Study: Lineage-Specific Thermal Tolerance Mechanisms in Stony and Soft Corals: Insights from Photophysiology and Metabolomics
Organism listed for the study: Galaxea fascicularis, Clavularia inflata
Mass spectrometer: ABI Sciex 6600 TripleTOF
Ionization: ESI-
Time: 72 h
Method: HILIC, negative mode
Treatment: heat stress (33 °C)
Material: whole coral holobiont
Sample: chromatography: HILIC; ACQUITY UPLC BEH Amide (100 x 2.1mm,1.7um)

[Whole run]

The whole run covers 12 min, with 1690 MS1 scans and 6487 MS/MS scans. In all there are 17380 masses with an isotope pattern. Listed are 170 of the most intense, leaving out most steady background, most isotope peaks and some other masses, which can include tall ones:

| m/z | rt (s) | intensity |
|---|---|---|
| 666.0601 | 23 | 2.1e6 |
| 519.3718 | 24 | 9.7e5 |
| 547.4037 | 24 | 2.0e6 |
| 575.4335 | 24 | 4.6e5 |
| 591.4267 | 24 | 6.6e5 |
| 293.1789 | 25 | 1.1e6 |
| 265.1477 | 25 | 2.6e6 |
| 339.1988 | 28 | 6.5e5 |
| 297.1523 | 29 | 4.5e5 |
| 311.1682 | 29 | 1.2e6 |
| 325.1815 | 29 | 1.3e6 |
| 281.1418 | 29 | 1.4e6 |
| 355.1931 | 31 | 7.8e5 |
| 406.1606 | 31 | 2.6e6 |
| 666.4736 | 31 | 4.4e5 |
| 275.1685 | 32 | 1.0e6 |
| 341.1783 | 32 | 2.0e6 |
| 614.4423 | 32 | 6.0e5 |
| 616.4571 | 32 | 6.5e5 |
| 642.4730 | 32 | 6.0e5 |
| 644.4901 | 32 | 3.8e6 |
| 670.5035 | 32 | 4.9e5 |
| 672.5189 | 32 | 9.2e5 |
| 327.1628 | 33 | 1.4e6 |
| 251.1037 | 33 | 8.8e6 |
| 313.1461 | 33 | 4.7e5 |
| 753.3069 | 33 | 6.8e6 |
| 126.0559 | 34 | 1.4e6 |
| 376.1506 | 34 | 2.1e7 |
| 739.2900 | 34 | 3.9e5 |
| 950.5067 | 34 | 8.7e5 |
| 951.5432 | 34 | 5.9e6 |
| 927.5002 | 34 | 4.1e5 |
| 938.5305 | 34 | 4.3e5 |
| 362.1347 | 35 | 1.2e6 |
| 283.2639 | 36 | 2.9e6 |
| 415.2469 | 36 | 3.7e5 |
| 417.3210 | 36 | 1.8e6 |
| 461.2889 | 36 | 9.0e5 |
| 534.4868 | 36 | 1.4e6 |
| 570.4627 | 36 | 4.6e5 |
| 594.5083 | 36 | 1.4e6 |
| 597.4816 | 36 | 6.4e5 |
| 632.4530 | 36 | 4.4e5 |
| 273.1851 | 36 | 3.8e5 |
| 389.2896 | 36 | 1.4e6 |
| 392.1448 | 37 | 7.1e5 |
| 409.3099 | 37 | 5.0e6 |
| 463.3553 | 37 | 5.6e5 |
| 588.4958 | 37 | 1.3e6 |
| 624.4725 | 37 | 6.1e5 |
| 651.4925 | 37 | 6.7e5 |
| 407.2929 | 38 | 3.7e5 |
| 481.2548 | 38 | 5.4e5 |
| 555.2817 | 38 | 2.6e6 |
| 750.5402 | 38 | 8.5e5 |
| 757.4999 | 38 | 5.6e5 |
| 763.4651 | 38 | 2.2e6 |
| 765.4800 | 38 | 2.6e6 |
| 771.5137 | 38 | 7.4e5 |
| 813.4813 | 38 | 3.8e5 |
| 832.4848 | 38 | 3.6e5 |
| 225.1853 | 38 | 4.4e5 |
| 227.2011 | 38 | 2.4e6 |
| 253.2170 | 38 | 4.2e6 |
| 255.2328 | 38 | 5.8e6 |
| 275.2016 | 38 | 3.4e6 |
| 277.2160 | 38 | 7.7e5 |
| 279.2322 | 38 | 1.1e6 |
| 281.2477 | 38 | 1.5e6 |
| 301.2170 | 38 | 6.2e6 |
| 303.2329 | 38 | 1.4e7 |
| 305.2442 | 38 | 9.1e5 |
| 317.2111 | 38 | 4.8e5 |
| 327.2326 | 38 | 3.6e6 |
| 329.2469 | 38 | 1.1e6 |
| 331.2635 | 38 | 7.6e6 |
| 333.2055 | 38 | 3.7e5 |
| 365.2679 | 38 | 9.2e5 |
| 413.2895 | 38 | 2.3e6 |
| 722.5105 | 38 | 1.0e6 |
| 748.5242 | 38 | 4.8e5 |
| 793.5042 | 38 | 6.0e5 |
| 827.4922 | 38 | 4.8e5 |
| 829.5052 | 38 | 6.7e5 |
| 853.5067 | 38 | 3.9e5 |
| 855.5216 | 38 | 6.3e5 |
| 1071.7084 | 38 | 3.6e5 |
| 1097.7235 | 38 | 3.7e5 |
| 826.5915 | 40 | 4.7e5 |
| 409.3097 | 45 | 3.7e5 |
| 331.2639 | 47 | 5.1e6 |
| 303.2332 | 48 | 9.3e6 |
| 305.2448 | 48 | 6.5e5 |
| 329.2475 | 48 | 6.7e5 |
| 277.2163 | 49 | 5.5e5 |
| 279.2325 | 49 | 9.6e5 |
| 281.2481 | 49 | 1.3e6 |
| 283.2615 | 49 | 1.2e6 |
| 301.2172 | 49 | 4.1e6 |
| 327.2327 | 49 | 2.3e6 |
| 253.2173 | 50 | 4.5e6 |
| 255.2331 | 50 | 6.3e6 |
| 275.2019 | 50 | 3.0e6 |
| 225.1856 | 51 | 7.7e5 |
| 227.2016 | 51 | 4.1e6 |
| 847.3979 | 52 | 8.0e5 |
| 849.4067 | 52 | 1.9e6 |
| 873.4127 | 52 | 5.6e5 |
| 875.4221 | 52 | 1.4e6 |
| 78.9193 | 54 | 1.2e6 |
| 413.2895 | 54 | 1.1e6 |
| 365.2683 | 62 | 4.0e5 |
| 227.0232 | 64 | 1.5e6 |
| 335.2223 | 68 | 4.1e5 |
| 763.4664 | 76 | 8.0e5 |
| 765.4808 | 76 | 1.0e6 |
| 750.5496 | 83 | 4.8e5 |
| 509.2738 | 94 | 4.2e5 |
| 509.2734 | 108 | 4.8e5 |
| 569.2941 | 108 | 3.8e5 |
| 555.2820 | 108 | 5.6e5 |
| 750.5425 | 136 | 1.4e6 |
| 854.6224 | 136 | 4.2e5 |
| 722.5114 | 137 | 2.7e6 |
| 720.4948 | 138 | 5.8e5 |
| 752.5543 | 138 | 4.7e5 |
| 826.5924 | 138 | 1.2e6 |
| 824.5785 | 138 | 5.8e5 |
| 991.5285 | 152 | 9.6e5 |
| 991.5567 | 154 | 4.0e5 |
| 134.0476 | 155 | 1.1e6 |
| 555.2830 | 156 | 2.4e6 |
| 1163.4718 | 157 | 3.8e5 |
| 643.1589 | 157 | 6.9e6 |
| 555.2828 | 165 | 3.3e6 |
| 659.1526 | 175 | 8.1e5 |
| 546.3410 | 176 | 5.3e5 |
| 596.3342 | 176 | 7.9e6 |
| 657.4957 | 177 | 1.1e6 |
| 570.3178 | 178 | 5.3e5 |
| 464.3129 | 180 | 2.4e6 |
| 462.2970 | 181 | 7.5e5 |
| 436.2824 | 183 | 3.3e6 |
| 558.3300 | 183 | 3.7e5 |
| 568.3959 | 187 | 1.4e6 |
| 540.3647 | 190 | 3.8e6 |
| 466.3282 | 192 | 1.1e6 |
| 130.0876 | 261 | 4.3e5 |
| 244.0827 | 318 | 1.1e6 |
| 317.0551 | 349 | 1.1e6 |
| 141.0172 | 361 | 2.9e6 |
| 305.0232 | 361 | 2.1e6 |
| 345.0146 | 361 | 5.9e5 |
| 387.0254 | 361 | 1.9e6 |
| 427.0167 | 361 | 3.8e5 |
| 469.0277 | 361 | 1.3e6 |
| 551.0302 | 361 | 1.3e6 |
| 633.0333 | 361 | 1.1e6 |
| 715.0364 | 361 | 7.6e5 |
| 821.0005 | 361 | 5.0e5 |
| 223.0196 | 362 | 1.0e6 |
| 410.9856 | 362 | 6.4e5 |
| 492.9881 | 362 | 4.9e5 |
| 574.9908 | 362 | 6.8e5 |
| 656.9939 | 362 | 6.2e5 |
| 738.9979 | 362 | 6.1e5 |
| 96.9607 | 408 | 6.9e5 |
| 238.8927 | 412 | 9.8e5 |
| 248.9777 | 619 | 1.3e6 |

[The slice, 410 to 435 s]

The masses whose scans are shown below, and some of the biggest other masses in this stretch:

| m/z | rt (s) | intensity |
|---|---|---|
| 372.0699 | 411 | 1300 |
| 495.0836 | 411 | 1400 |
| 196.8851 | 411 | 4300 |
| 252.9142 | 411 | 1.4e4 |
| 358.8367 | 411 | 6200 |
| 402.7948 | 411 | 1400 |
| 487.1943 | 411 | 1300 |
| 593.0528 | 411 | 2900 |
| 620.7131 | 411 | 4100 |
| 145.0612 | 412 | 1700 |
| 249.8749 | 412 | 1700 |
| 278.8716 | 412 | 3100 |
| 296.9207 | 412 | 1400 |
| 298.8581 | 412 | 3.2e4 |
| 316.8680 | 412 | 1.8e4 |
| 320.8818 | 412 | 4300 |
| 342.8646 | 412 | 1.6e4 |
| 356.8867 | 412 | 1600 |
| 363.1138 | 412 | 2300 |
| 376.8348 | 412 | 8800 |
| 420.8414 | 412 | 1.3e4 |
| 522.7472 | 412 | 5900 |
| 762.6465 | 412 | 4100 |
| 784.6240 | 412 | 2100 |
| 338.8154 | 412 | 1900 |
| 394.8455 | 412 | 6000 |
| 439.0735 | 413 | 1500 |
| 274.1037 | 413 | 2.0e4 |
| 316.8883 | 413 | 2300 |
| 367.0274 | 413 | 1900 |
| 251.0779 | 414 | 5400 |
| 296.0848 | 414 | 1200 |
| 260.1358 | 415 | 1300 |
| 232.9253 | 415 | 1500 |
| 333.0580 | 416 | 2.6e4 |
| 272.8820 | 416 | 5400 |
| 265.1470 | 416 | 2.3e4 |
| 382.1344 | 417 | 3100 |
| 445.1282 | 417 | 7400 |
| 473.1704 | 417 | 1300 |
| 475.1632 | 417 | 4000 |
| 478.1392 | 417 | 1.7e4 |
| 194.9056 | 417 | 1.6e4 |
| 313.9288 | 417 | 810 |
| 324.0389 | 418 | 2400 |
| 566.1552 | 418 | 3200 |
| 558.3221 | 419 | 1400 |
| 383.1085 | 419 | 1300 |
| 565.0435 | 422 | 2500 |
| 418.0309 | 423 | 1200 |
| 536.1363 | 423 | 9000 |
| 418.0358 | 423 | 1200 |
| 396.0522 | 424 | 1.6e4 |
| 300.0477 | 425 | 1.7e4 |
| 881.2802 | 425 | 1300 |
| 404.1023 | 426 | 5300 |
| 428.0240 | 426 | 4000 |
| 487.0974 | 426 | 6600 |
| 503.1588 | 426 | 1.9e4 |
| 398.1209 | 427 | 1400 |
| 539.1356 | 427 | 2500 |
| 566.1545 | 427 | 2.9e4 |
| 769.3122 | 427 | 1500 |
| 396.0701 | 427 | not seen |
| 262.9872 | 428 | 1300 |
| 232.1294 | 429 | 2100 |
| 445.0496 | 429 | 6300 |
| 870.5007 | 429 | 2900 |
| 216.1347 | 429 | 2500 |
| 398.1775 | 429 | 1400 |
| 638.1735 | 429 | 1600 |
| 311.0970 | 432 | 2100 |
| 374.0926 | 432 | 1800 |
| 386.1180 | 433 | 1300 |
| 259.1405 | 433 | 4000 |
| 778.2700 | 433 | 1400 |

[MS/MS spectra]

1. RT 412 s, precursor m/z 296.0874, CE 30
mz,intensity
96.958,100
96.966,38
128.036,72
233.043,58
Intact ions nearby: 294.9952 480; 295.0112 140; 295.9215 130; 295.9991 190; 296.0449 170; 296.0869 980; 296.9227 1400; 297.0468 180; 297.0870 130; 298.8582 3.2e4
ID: Ion formula C10H15N3NaO6-; adduct and structure open. Another ion of the same compound would help confirm this. Much of the strong signal is not assigned to this ion.

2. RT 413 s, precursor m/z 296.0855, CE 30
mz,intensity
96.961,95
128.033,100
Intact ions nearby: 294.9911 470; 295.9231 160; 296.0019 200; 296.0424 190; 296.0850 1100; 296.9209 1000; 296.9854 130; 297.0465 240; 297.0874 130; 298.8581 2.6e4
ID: [M+Na-2H]- of C10H17N3O6, probably gamma-Glutamylglutamine, NC(=O)CCC(NC(=O)CCC(N)C(=O)O)C(=O)O. Likely class: Carboxylic acids and derivatives. Another ion of the same compound would help confirm this.

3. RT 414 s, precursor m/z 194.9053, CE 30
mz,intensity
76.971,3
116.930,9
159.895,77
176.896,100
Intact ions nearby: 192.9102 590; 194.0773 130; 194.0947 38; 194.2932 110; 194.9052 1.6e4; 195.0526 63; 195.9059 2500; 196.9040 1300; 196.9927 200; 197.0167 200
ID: Reads as inorganic or metal-containing ion.

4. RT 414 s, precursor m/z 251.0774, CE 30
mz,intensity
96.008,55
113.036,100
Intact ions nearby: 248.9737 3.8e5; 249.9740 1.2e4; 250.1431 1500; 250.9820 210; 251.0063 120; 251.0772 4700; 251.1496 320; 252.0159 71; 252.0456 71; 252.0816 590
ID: C10H11N4O4-; most likely C10H12N4O4 as [M-H]-. No structure assigned.

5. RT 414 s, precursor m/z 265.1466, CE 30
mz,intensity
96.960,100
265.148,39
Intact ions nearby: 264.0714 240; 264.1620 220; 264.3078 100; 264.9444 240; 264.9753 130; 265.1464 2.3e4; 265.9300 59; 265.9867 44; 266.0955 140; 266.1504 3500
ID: C12H25O4S-; most likely C12H26O4S as [M-H]-. No structure assigned. Likely class: Organic sulfuric acids and derivatives.

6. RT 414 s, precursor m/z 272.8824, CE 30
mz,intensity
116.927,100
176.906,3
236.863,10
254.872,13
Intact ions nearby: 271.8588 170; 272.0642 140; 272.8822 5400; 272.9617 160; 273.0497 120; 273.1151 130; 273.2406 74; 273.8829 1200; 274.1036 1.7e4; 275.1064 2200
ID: Reads as inorganic or metal-containing ion. This scan alone may not settle the call.

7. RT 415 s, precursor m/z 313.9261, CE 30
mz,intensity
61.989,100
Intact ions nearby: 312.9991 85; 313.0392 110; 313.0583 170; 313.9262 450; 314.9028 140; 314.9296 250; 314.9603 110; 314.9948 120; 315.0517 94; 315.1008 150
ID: Reads as inorganic or metal-containing ion. This scan alone may not settle the call.

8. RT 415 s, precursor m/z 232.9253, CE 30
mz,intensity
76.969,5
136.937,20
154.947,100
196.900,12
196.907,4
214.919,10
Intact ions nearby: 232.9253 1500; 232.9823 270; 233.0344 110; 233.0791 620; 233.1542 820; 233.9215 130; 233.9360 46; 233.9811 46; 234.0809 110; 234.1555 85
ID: Reads as inorganic or metal-containing ion. The spectrum may be mixed.

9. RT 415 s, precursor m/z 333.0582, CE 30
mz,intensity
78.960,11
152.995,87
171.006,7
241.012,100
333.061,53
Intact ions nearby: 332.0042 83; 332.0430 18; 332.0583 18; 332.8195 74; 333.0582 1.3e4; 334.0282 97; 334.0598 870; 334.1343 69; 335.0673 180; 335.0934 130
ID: C9H18O11P-; most likely C9H19O11P as [M-H]-. No structure assigned. Likely class: Glycerophospholipids.
Ranked candidates for C9H19O11P [M-H]-: Glycerylphosphoinositol, O=P(O)(OCC(O)CO)OC1C(O)C(O)C(O)C(O)C1O 49%; O=P(O)(OCC(O)CO)OC1OC(CO)C(O)C(O)C1O 7%; O=P(O)(OC(CO)CO)OC1C(O)C(O)C(O)C(O)C1O (in silico) 3%; something else 41%

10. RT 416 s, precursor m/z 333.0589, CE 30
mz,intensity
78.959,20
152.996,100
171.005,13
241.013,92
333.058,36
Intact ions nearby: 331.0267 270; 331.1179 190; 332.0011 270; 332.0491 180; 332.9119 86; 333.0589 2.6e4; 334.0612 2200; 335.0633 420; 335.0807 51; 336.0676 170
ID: Fragment formulas: 241.013 C6H10O8P-, 152.996 C3H6O5P-. C9H18O11P-; most likely C9H19O11P as [M-H]-. No structure assigned.
Ranked candidates for C9H19O11P [M-H]-: Glycerylphosphoinositol, O=P(O)(OCC(O)CO)OC1C(O)C(O)C(O)C(O)C1O 49%; O=P(O)(OCC(O)CO)OC1OC(CO)C(O)C(O)C1O 7%; O=P(O)(OC(CO)CO)OC1C(O)C(O)C(O)C(O)C1O (in silico) 3%; something else 41%

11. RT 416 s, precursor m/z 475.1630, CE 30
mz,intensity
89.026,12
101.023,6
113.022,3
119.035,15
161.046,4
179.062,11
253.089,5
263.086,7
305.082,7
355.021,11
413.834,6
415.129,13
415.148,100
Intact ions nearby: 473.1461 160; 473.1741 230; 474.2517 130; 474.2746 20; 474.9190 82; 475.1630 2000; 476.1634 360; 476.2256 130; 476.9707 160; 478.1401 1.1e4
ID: C17H31O15-; most likely C15H28O13 as [M+CH3COO]-. No structure assigned.
Ranked candidates for C15H28O13 [M+CH3COO]-: OCC1OC(OCC(O)COC2OC(CO)C(O)C(O)C2O)C(O)C(O)C1O 8%; OCC(O)C(O)C1OC(CO)C(OC2OC(CO)C(O)C(O)C2O)C(O)C1O 3%; something else 89%

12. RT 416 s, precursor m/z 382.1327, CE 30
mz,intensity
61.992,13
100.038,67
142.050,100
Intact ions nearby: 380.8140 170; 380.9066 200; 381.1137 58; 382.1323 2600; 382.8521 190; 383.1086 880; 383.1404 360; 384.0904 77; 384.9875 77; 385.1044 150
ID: Ion formula probably C14H24NO11-.
Ranked candidates for C14H25NO11 [M-H]-: CC(=O)NC(C=O)C(O)C(OC1OC(O)C(O)C(O)C1CO)C(O)CO 14%; (2-acetamido-2-deoxy-glucopyranosyl)-(1->2)-fructofuranose, CC(=O)NC1C(OC2(CO)OC(CO)C(O)C2O)OC(CO)C(O)C1O 4%; something else 82%

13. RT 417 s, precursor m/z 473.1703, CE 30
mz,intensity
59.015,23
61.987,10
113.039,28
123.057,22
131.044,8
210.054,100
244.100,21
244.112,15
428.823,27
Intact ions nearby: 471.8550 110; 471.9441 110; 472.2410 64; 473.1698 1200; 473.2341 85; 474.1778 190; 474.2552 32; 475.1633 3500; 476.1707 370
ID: Ion formula C16H25N8O9-; adduct and structure open. This scan alone may not settle the call.

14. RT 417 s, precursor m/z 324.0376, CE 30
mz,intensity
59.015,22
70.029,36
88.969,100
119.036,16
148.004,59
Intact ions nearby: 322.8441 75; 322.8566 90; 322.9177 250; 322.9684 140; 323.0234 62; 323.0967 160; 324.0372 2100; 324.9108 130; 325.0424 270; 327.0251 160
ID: Formula candidates: C10H14NO9S-, score 0.42. Mass differences fit C6H8O6 to 148.004. Fragments with one fitting formula: 70.029 C3H4NO-, 59.015 C2H3O2-.

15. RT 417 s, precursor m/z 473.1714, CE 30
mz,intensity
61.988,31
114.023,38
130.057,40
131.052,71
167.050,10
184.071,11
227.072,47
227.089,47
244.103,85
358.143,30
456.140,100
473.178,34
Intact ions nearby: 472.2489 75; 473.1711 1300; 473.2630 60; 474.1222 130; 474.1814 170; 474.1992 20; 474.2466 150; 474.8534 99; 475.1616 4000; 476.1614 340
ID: Ion formula C16H25N8O9-; adduct and structure open. This scan alone may not settle the call.

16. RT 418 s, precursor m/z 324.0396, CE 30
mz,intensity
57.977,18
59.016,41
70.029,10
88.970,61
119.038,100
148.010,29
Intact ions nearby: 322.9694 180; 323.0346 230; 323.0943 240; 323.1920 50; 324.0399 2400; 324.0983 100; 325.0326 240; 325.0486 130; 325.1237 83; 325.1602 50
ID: Mass differences fit C6H8O6 to 148.010. Fragments with one fitting formula: 70.029 C3H4NO-.

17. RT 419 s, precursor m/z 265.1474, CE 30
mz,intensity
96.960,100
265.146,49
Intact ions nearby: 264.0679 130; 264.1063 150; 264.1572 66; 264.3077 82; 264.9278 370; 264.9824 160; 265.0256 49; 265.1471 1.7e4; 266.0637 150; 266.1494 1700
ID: C12H25O4S-; most likely C12H26O4S as [M-H]-. No structure assigned.
Ranked candidates for C12H26O4S [M-H]-: Dodecyl sulfate, CCCCCCCCCCCCOS(=O)(=O)O 28%; dodecan-6-yl hydrogen sulfate, CCCCCCC(CCCCC)OS(=O)(=O)O 5%; dodecan-5-yl hydrogen sulfate, CCCCCCCC(CCCC)OS(=O)(=O)O 5%; 7-methylundecyl hydrogen sulfate, CCCCC(C)CCCCCCOS(=O)(=O)O 3%; dodecan-4-yl hydrogen sulfate, CCCCCCCCC(CCC)OS(=O)(=O)O 3%; something else 56%

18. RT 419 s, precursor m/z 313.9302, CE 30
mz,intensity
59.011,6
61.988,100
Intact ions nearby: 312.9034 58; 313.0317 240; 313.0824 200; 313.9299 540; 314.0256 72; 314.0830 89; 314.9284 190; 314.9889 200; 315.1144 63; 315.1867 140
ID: Reads as inorganic or metal-containing ion. This scan alone may not settle the call.

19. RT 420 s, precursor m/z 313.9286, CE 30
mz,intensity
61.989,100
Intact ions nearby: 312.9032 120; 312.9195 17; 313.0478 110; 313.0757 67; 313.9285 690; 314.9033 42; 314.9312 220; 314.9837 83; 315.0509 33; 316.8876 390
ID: Reads as inorganic or metal-containing ion. This scan alone may not settle the call.

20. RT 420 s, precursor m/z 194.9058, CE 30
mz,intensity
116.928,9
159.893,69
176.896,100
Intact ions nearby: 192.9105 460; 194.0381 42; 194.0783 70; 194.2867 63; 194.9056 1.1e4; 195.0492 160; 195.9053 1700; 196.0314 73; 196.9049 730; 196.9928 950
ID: Reads as inorganic or metal-containing ion.

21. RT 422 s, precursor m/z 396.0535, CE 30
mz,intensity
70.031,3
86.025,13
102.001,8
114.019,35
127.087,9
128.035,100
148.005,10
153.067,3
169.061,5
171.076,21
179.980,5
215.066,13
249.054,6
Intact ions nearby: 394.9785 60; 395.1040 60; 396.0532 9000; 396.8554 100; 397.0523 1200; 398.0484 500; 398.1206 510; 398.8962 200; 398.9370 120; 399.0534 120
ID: Assigned product ions: 171.076 C7H11N2O3-, 128.035 C5H6NO3-, 127.087 C6H11N2O-, 114.019 C4H4NO3-, 102.001 C3H4NOS-, 86.025 C3H4NO2-. C12H18N3O8S2-; most likely C12H19N3O8S2 as [M-H]-. No structure assigned. Likely class: Carboxylic acids and derivatives.
Ranked candidates for C12H19N3O8S2 [M-H]-: NC(CCC(=O)NC(CSSCC(NC=O)C(=O)O)C(=O)O)C(=O)O (in silico) 16%; something else 84%

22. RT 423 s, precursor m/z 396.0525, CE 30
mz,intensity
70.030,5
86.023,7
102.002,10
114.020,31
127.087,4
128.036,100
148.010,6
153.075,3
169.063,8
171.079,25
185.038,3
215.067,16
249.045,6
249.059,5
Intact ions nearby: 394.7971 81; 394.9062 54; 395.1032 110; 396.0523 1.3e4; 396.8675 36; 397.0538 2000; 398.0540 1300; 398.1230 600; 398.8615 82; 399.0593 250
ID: C12H18N3O8S2-; most likely C12H19N3O8S2 as [M-H]-. No structure assigned. Likely class: Carboxylic acids and derivatives.
Ranked candidates for C12H19N3O8S2 [M-H]-: NC(CCC(=O)NC(CSSCC(NC=O)C(=O)O)C(=O)O)C(=O)O (in silico) 16%; something else 84%

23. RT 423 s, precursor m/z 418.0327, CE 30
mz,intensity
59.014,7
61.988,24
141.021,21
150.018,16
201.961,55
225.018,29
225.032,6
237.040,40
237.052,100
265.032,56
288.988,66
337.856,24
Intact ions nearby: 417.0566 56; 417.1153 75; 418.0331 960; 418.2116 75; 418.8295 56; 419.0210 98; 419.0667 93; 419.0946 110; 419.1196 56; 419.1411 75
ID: Comes out with scan 21, and the two masses fit one molecule, C12H19N3O8S2, as [M-H]- there and [M+Na-2H]- here. So this ion is probably C12H17N3NaO8S2-.

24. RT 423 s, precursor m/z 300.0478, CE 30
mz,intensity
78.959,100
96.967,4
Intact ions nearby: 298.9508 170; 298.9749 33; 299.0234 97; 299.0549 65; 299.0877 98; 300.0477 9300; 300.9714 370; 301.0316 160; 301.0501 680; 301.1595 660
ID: C8H15NO9P-; most likely C8H16NO9P as [M-H]-. No structure assigned.
Ranked candidates for C8H16NO9P [M-H]-: N-Acetyl-glucosamine 1-phosphate, CC(=O)NC1C(OP(=O)(O)O)OC(CO)C(O)C1O 28%; N-Acetyl-D-Glucosamine 6-Phosphate, CC(=O)NC1C(O)OC(COP(=O)(O)O)C(O)C1O 5%; something else 67%

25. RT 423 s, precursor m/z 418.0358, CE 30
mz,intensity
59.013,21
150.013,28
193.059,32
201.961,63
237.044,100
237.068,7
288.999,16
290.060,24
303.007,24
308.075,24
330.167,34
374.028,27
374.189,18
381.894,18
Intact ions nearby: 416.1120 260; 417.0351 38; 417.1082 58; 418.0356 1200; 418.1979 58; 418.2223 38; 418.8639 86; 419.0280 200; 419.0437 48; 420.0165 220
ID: C12H17N3NaO8S2-; most likely C12H19N3O8S2 as [M+Na-2H]-. No structure assigned. Likely class: Carboxylic acids and derivatives. Another ion of the same compound would help confirm this.

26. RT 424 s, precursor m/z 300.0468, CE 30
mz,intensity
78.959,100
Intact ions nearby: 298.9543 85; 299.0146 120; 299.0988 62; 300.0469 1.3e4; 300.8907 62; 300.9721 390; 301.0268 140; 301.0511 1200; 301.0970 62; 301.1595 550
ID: C8H15NO9P-; most likely C8H16NO9P as [M-H]-. No structure assigned. Likely class: Organooxygen compounds.
Ranked candidates for C8H16NO9P [M-H]-: N-Acetyl-glucosamine 1-phosphate, CC(=O)NC1C(OP(=O)(O)O)OC(CO)C(O)C1O 28%; N-Acetyl-D-Glucosamine 6-Phosphate, CC(=O)NC1C(O)OC(COP(=O)(O)O)C(O)C1O 5%; something else 67%

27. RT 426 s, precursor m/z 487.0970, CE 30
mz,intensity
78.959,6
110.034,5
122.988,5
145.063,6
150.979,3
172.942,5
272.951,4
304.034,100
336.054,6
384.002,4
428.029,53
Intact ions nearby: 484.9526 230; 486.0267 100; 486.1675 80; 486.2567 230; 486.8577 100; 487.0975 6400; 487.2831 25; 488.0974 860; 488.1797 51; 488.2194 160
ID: Peaks explained: 428.029 C11H16N3O11P2-, 384.002 C9H12N3O10P2-, 78.959 O3P-. [M-H]-, C14H26N4O11P2, C[N+](C)(C)CCOP(=O)(O)OP(=O)([O-])OCC1OC(n2ccc(N)nc2=O)C(O)C1O, Citicoline [level 2] Isomers are not excluded.

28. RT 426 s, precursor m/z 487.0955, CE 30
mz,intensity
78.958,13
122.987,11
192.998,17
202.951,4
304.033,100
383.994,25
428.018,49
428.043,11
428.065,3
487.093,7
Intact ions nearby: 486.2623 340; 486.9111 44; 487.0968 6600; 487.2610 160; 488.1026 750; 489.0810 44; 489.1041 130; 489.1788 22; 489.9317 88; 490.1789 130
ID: Tentatively Citicoline, C[N+](C)(C)CCOP(=O)(O)OP(=O)([O-])OCC1OC(n2ccc(N)nc2=O)C(O)C1O (C14H26N4O11P2, [M-H]-).
Ranked candidates for C14H26N4O11P2 [M-H]-: Citicoline, C[N+](C)(C)CCOP(=O)(O)OP(=O)([O-])OCC1OC(n2ccc(N)nc2=O)C(O)C1O 56%; something else 44%

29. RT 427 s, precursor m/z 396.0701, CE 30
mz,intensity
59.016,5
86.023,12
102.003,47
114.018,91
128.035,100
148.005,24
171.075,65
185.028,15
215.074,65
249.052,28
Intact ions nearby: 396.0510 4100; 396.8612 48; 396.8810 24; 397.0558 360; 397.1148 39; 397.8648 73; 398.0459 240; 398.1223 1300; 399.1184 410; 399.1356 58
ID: Fragments with one fitting formula: 114.018 C4H4NO3-, 86.023 C3H4NO2-.

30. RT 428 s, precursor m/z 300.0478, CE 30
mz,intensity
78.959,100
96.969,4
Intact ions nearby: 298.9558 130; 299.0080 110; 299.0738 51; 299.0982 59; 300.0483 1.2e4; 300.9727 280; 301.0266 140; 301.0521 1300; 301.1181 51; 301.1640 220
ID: C8H15NO9P-; most likely C8H16NO9P as [M-H]-. No structure assigned. Likely class: Organooxygen compounds.
Ranked candidates for C8H16NO9P [M-H]-: N-Acetyl-glucosamine 1-phosphate, CC(=O)NC1C(OP(=O)(O)O)OC(CO)C(O)C1O 28%; N-Acetyl-D-Glucosamine 6-Phosphate, CC(=O)NC1C(O)OC(COP(=O)(O)O)C(O)C1O 5%; something else 67%

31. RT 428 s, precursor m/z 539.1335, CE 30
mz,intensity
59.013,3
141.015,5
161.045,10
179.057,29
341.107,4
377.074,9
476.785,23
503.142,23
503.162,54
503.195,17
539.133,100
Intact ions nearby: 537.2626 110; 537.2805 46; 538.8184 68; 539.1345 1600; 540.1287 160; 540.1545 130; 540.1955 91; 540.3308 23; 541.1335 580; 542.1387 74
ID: [M+Cl]- of C18H32O16; a weak lead is Melezitose, OCC1OC(OC2C(O)C(CO)OC2(CO)OC2OC(CO)C(O)C(O)C2O)C(O)C(O)C1O or something close to it.

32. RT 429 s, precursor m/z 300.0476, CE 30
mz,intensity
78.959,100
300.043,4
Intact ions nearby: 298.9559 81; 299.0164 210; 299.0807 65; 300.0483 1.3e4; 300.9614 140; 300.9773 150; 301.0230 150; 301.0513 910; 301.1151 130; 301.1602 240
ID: C8H15NO9P-; most likely C8H16NO9P as [M-H]-. No structure assigned.
Ranked candidates for C8H16NO9P [M-H]-: N-Acetyl-glucosamine 1-phosphate, CC(=O)NC1C(OP(=O)(O)O)OC(CO)C(O)C1O 28%; N-Acetyl-D-Glucosamine 6-Phosphate, CC(=O)NC1C(O)OC(COP(=O)(O)O)C(O)C1O 5%; something else 67%

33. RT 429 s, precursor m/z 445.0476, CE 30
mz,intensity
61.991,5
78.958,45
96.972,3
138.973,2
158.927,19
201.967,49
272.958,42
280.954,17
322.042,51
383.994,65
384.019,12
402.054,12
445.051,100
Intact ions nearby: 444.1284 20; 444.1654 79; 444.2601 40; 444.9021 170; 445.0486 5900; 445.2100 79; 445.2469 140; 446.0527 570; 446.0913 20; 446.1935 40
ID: Ion formula C11H19N4O11P2-; adduct and structure open.

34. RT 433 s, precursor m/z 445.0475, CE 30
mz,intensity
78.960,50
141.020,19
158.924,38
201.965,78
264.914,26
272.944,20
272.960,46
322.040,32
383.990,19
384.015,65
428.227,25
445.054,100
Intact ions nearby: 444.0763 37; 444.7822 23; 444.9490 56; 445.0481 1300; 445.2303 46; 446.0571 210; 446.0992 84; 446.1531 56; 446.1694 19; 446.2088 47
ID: Tentatively Cdp-ethanolamine, NCCOP(=O)(O)OP(=O)(O)OCC1OC(n2ccc(N)nc2=O)C(O)C1O (C11H20N4O11P2, [M-H]-).
Ranked candidates for C11H20N4O11P2 [M-H]-: Cdp-ethanolamine, NCCOP(=O)(O)OP(=O)(O)OCC1OC(n2ccc(N)nc2=O)C(O)C1O 57%; NCCOP(=O)(OCC1OC(n2ccc(N)nc2=O)C(O)C1O)OP(=O)(O)O 6%; something else 37%

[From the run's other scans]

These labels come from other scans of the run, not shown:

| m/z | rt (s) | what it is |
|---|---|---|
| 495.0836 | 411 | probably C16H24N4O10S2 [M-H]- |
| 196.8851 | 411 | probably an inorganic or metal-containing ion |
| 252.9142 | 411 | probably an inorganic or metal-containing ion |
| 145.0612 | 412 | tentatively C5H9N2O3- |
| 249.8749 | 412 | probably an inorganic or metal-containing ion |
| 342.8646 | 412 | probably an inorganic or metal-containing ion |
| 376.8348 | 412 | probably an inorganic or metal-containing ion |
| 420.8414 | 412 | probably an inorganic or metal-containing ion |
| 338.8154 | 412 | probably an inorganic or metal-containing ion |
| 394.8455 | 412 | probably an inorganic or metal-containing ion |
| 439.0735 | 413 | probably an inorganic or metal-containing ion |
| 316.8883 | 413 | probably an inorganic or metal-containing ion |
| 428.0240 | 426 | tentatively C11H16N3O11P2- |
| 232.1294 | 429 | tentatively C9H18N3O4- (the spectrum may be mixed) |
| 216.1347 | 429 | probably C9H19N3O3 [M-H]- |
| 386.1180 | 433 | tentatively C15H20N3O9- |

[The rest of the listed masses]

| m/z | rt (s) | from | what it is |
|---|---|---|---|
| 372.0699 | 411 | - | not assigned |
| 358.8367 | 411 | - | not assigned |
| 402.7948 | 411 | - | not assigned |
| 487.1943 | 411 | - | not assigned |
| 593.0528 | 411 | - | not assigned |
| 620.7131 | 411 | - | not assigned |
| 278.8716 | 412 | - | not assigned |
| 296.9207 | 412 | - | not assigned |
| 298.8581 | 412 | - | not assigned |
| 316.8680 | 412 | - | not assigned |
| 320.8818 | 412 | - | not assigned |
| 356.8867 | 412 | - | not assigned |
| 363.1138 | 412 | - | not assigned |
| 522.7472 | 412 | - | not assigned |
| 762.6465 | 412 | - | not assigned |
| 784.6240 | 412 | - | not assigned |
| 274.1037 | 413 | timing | probably [M-H]- of the molecule that gives 296.0848 (likely gamma-Glutamylglutamine) |
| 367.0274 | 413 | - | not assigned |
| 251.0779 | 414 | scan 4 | probably C10H12N4O4 [M-H]- |
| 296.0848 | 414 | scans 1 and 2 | likely gamma-Glutamylglutamine, C10H17N3O6 [M+Na-2H]- |
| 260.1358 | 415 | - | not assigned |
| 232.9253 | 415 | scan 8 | probably an inorganic or metal-containing ion |
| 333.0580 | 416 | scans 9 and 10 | probably C9H19O11P [M-H]- |
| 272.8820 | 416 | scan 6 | probably an inorganic or metal-containing ion |
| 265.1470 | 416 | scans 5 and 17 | probably C12H26O4S [M-H]- |
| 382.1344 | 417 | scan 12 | tentatively C14H24NO11- |
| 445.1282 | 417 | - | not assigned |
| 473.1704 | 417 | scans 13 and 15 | probably C16H25N8O9- |
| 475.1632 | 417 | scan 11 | probably C15H28O13 [M+CH3COO]- |
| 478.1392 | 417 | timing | probably [M+NO3]- of the molecule that gives 475.1632 (C15H28O13) |
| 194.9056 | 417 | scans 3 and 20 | probably an inorganic or metal-containing ion |
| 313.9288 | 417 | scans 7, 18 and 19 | probably an inorganic or metal-containing ion |
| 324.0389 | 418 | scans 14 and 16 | not assigned |
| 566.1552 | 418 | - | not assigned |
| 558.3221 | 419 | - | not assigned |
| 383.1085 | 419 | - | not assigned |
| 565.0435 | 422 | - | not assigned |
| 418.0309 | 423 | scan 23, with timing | probably [M+Na-2H]- of the molecule that gives 396.0522 (C12H19N3O8S2) |
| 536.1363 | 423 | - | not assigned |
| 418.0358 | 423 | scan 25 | probably C12H19N3O8S2 [M+Na-2H]- |
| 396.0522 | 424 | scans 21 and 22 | probably C12H19N3O8S2 [M-H]- |
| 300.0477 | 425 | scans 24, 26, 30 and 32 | probably C8H16NO9P [M-H]- |
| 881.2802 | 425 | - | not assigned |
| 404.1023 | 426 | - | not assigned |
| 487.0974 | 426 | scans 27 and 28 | putatively Citicoline, C14H26N4O11P2 [M-H]- |
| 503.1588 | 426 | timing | probably [M-H]- of the molecule that gives 539.1356 (tentatively Melezitose or an isomer) |
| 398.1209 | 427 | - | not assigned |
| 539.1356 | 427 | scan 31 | tentatively Melezitose or an isomer, C18H32O16 [M+Cl]- |
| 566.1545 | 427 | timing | probably [M+NO3]- of the molecule that gives 539.1356 (tentatively Melezitose or an isomer) |
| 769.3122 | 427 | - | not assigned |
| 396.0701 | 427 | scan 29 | not assigned |
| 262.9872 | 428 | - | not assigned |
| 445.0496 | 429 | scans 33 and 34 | tentatively Cdp-ethanolamine, C11H20N4O11P2 [M-H]- |
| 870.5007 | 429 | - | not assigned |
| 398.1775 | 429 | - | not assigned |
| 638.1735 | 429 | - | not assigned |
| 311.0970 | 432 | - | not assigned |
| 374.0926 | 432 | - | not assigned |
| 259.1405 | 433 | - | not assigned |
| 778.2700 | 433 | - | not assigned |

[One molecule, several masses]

- At 414 s, 2 masses probably come from one molecule, likely gamma-Glutamylglutamine (C10H17N3O6): 296.0848 [M+Na-2H]- and 274.1037 [M-H]-.
- At 417 s, 2 masses probably come from one molecule, C15H28O13: 475.1632 [M+CH3COO]- and 478.1392 [M+NO3]-.
- At 424 s, 2 masses probably come from one molecule, C12H19N3O8S2: 396.0522 [M-H]- and 418.0309 [M+Na-2H]-.
- At 427 s, 3 masses probably come from one molecule, tentatively Melezitose or an isomer (C18H32O16): 539.1356 [M+Cl]-, 503.1588 [M-H]- and 566.1545 [M+NO3]-.